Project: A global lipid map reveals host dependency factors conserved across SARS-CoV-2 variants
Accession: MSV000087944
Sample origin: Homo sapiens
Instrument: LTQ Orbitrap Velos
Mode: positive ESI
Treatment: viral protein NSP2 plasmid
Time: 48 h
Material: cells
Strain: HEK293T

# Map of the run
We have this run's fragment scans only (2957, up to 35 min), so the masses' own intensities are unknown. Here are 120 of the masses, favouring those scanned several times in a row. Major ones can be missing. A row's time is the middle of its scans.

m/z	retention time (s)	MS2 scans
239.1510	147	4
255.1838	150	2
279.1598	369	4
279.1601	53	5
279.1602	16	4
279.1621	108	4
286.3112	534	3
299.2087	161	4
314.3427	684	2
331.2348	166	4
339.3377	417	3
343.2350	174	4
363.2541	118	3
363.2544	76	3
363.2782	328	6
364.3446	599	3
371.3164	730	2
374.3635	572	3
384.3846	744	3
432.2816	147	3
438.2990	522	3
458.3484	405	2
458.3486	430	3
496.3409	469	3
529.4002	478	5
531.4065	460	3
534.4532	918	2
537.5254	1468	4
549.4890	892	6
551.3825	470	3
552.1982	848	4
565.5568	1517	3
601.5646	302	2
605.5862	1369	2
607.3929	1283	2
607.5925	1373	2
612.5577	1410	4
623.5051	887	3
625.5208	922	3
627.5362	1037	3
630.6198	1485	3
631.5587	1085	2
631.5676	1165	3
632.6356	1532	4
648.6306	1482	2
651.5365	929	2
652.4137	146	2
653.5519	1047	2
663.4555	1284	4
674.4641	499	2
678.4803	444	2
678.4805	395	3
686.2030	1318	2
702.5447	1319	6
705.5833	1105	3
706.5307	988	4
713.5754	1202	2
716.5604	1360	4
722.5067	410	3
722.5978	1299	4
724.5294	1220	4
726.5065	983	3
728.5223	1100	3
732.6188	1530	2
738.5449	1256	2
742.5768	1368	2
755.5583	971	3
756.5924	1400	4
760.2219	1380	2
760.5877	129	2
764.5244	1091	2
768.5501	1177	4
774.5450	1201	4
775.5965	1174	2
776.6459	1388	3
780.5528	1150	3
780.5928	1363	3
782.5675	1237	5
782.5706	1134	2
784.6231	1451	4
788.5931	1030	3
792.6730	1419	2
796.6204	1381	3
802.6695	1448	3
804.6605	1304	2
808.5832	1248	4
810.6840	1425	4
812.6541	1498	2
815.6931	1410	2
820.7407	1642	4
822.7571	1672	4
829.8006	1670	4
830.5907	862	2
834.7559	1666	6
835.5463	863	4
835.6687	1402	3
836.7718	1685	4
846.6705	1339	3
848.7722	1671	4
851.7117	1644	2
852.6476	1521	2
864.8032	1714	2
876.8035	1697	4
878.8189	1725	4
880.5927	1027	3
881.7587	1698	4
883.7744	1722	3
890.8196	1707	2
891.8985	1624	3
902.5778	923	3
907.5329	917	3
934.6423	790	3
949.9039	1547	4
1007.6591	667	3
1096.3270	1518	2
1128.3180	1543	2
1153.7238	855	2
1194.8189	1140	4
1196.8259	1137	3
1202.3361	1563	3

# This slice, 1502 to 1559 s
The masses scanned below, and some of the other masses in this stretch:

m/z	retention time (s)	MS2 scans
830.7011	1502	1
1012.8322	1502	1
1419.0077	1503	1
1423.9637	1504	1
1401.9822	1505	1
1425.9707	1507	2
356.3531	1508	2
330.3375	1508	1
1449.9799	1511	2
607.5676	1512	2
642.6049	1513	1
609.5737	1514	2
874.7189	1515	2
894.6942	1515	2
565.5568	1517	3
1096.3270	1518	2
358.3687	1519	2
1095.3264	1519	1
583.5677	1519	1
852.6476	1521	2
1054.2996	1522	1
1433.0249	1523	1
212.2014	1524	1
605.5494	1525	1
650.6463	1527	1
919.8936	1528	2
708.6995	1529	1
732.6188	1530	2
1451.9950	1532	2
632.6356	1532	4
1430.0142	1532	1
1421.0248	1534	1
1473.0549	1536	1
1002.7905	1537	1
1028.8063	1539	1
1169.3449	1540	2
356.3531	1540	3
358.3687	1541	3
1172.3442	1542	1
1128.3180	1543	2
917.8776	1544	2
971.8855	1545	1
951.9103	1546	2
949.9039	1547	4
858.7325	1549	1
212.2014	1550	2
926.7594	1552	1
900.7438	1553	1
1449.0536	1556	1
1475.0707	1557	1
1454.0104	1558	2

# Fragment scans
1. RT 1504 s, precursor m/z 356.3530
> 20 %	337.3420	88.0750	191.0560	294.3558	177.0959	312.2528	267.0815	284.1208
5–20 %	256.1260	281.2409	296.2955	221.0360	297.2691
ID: Best ion formula, uncertain: C22H46NO2+. Some main peaks are unassigned, so the spectrum may be mixed.

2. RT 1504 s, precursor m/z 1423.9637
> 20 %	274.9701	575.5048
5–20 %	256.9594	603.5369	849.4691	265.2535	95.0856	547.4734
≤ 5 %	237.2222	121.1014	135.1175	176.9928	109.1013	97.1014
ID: A weak lead: CL 68:4, C77H142O17P2, [M+Na]+. Estimated probability 0.53.
Peak assignments:
95.0856: C7H11+
121.1014: C9H13+
135.1175: C10H15+
237.2222: C16H29O+
256.9594: C3H8NaO8P2+
265.2535: C18H33O+
274.9701: C3H10NaO9P2+

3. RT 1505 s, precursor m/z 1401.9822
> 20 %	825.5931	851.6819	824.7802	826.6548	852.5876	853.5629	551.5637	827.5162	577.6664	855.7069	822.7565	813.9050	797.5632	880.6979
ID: Comes out with scan 2, and the two masses fit one molecule, C77H142O17P2, as [M+Na]+ there and [M+H]+ here. So this ion is probably C77H143O17P2+.

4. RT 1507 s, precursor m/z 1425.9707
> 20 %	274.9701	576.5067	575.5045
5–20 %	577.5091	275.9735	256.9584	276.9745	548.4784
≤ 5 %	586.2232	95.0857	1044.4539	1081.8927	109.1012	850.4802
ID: Best ion formula, uncertain: C77H142NaO17P2+. What was isolated is the M+2 isotope of that ion. Estimated probability 0.71.

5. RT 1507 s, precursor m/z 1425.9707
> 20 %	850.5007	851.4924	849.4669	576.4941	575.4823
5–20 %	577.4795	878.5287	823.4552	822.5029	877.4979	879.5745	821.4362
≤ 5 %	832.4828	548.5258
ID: Best ion formula, uncertain: C77H142NaO17P2+. What was isolated is the M+2 isotope of that ion.

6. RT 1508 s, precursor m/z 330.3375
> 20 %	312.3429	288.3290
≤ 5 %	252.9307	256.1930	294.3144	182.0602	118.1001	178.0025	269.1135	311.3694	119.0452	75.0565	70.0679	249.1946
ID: Best ion formula, uncertain: C20H44NO2+. Some main peaks are unassigned, so the spectrum may be mixed.

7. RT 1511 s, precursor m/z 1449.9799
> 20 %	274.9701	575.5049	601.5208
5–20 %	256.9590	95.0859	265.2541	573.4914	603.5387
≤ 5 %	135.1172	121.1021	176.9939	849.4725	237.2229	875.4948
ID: Best ion formula, uncertain: C79H144NaO17P2+. Estimated probability 0.64.
Peak assignments:
95.0859: C7H11+
135.1172: C10H15+
256.9590: C3H8NaO8P2+
265.2541: C18H33O+
274.9701: C3H10NaO9P2+

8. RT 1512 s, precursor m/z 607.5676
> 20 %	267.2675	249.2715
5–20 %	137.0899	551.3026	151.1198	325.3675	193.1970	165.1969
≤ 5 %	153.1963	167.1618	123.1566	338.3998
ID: Composition C39H75O4+; not identified further. This scan alone may not settle the call.

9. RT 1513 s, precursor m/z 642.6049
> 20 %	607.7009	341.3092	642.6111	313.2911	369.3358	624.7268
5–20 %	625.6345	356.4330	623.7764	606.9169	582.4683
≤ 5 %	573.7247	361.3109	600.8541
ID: Best ion formula, uncertain: C39H80NO5+.

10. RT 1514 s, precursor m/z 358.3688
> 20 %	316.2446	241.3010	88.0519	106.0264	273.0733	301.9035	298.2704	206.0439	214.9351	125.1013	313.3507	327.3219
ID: Best ion formula, uncertain: C22H48NO2+.

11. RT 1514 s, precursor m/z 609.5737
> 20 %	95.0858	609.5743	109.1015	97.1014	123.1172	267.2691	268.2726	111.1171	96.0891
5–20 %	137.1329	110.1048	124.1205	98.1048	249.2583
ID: Fragments with one fitting formula: 137.1329 C10H17+, 123.1172 C9H15+, 111.1171 C8H15+, 109.1015 C8H13+, 97.1014 C7H13+, 95.0858 C7H11+. Formula candidates: C41H73N2O+ 0.19.

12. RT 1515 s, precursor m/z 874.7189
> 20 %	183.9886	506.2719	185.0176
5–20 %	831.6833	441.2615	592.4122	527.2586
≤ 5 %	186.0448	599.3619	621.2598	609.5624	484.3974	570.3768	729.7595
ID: Best ion formula, uncertain: C50H99NO8P+. What was isolated is the M+2 isotope of that ion.

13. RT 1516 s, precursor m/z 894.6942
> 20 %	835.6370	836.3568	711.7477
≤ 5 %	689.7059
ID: Composition C50H98NNaO8P+; not identified further. Another ion of the same compound would help confirm this.

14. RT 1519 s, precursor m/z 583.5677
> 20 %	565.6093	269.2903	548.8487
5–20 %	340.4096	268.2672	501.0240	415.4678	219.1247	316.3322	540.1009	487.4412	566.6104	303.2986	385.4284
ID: Best ion formula, uncertain: C37H75O4+. This scan alone may not settle the call. Some main peaks are unassigned, so the spectrum may be mixed.

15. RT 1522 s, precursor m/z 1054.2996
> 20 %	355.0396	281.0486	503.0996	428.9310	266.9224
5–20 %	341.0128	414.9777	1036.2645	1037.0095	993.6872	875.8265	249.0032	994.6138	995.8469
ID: Reads as siloxane background ion. This scan alone may not settle the call. Estimated probability 0.93.

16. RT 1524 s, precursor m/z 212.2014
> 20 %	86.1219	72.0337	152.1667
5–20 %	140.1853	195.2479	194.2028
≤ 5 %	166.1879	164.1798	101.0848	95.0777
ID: Best ion formula, uncertain: C13H26NO+. Some main peaks are unassigned, so the spectrum may be mixed.

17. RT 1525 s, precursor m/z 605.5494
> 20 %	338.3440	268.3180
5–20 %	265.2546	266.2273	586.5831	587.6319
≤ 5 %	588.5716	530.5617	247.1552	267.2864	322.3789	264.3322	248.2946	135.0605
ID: Best ion formula, uncertain: C37H74NaO4+. Another ion of the same compound would help confirm this.

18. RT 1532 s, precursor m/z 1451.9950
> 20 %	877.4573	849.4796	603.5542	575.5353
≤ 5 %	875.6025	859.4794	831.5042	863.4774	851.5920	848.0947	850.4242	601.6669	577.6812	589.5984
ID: Best ion formula, uncertain: C79H146NaO17P2+. This scan alone may not settle the call. Some main peaks are unassigned, so the spectrum may be mixed.

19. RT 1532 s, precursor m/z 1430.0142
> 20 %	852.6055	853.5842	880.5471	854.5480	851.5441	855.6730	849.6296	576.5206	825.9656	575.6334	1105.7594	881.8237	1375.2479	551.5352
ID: Best ion formula, uncertain: C79H147O17P2+. Another ion of the same compound would help confirm this. Some main peaks are unassigned, so the spectrum may be mixed.

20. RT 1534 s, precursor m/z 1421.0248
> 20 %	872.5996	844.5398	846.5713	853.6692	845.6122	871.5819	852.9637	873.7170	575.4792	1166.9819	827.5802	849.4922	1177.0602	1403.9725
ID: Best ion formula, uncertain: C77H148NO17P2+. This scan alone may not settle the call. Some main peaks are unassigned, so the spectrum may be mixed.

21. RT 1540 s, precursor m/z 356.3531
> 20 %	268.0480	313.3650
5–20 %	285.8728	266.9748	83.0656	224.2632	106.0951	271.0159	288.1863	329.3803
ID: Best ion formula, uncertain: C22H46NO2+. Some main peaks are unassigned, so the spectrum may be mixed.

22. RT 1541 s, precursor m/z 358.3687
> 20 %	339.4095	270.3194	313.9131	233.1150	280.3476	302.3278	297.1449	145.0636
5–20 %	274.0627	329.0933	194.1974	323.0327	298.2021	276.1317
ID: Best ion formula, uncertain: C22H48NO2+.

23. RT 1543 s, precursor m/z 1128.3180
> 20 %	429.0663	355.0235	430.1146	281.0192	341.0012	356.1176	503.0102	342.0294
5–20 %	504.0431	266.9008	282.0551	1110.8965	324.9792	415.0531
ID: Reads as siloxane background ion. This scan alone may not settle the call. Estimated probability 0.93.

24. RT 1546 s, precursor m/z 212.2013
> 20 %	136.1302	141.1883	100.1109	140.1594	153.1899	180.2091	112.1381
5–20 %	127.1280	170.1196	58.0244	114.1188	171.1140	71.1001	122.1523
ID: Best ion formula, uncertain: C13H26NO+. This scan alone may not settle the call. Some main peaks are unassigned, so the spectrum may be mixed.

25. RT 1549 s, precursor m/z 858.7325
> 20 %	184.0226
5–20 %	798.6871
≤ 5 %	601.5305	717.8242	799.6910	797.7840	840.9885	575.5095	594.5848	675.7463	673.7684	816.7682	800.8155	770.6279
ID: Best ion formula, uncertain: C50H101NO7P+. This scan alone may not settle the call.

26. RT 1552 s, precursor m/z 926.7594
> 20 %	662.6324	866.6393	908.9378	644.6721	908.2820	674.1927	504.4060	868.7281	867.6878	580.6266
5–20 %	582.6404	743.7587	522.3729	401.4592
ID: Best ion formula, uncertain: C54H105NO8P+. Another ion of the same compound would help confirm this.

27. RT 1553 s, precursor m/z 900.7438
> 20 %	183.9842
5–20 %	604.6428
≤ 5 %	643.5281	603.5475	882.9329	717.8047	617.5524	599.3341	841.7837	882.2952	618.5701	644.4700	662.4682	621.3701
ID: Best ion formula, uncertain: C52H103NO8P+. Some main peaks are unassigned, so the spectrum may be mixed.

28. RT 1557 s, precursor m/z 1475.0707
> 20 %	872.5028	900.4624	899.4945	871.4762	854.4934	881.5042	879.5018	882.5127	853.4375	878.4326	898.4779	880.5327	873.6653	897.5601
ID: Best ion formula, uncertain: C81H154NO17P2+. This scan alone may not settle the call. Some main peaks are unassigned, so the spectrum may be mixed.

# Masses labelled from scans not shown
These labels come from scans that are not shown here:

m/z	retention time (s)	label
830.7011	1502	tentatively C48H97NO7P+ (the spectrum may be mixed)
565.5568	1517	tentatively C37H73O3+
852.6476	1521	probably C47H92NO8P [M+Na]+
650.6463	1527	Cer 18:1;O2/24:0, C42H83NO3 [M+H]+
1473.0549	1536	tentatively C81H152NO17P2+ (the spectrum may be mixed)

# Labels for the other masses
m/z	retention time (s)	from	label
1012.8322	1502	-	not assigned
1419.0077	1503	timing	probably [M+NH4]+ of the molecule that gives 1423.9637 (tentatively CL 68:4)
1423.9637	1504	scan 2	tentatively CL 68:4, C77H142O17P2 [M+Na]+
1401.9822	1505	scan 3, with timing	probably [M+H]+ of the molecule that gives 1423.9637 (tentatively CL 68:4)
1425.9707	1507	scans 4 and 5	perhaps an isotope peak of C77H142NaO17P2+
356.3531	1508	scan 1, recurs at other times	tentatively C22H46NO2+ (the spectrum may be mixed) (perhaps background, or a peak's tail)
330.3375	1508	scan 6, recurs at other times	tentatively C20H44NO2+ (the spectrum may be mixed) (perhaps background, or a peak's tail)
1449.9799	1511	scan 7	tentatively C79H144NaO17P2+
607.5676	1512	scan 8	probably C39H75O4+
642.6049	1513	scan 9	tentatively C39H80NO5+
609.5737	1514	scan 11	not assigned
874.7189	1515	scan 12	perhaps an isotope peak of C50H99NO8P+
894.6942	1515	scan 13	probably C50H98NNaO8P+
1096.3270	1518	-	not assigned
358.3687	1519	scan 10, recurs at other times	tentatively C22H48NO2+ (perhaps background, or a peak's tail)
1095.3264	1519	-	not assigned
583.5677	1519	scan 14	tentatively C37H75O4+ (the spectrum may be mixed)
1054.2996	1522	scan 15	probably a siloxane background ion
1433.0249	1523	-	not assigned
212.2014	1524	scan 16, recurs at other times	tentatively C13H26NO+ (the spectrum may be mixed) (perhaps background, or a peak's tail)
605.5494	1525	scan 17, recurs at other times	tentatively C37H74NaO4+ (perhaps background, or a peak's tail)
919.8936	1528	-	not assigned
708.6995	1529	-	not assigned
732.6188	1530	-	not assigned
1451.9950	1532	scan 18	tentatively C79H146NaO17P2+ (the spectrum may be mixed)
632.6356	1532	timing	probably [M+H-H2O]+ of the molecule that gives 650.6463 (Cer 18:1;O2/24:0)
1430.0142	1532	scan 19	tentatively C79H147O17P2+ (the spectrum may be mixed)
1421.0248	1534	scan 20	tentatively C77H148NO17P2+ (the spectrum may be mixed)
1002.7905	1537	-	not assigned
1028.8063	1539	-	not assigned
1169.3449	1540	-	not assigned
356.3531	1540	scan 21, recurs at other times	tentatively C22H46NO2+ (the spectrum may be mixed) (perhaps background, or a peak's tail)
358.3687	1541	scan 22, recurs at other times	tentatively C22H48NO2+ (perhaps background, or a peak's tail)
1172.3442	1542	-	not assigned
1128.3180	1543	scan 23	probably a siloxane background ion
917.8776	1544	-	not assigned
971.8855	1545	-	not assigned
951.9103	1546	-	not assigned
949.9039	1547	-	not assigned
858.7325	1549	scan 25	tentatively C50H101NO7P+
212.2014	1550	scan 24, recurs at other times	tentatively C13H26NO+ (the spectrum may be mixed) (perhaps background, or a peak's tail)
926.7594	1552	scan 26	tentatively C54H105NO8P+
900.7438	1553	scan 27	tentatively C52H103NO8P+ (the spectrum may be mixed)
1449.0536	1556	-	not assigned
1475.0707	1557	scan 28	tentatively C81H154NO17P2+ (the spectrum may be mixed)
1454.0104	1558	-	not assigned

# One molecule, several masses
- At 1504 s, 3 masses probably come from one molecule, tentatively CL 68:4 (C77H142O17P2): 1423.9637 [M+Na]+, 1401.9822 [M+H]+ and 1419.0077 [M+NH4]+.
- At 1527 s, 2 masses probably come from one molecule, Cer 18:1;O2/24:0 (C42H83NO3): 650.6463 [M+H]+ and 632.6356 [M+H-H2O]+.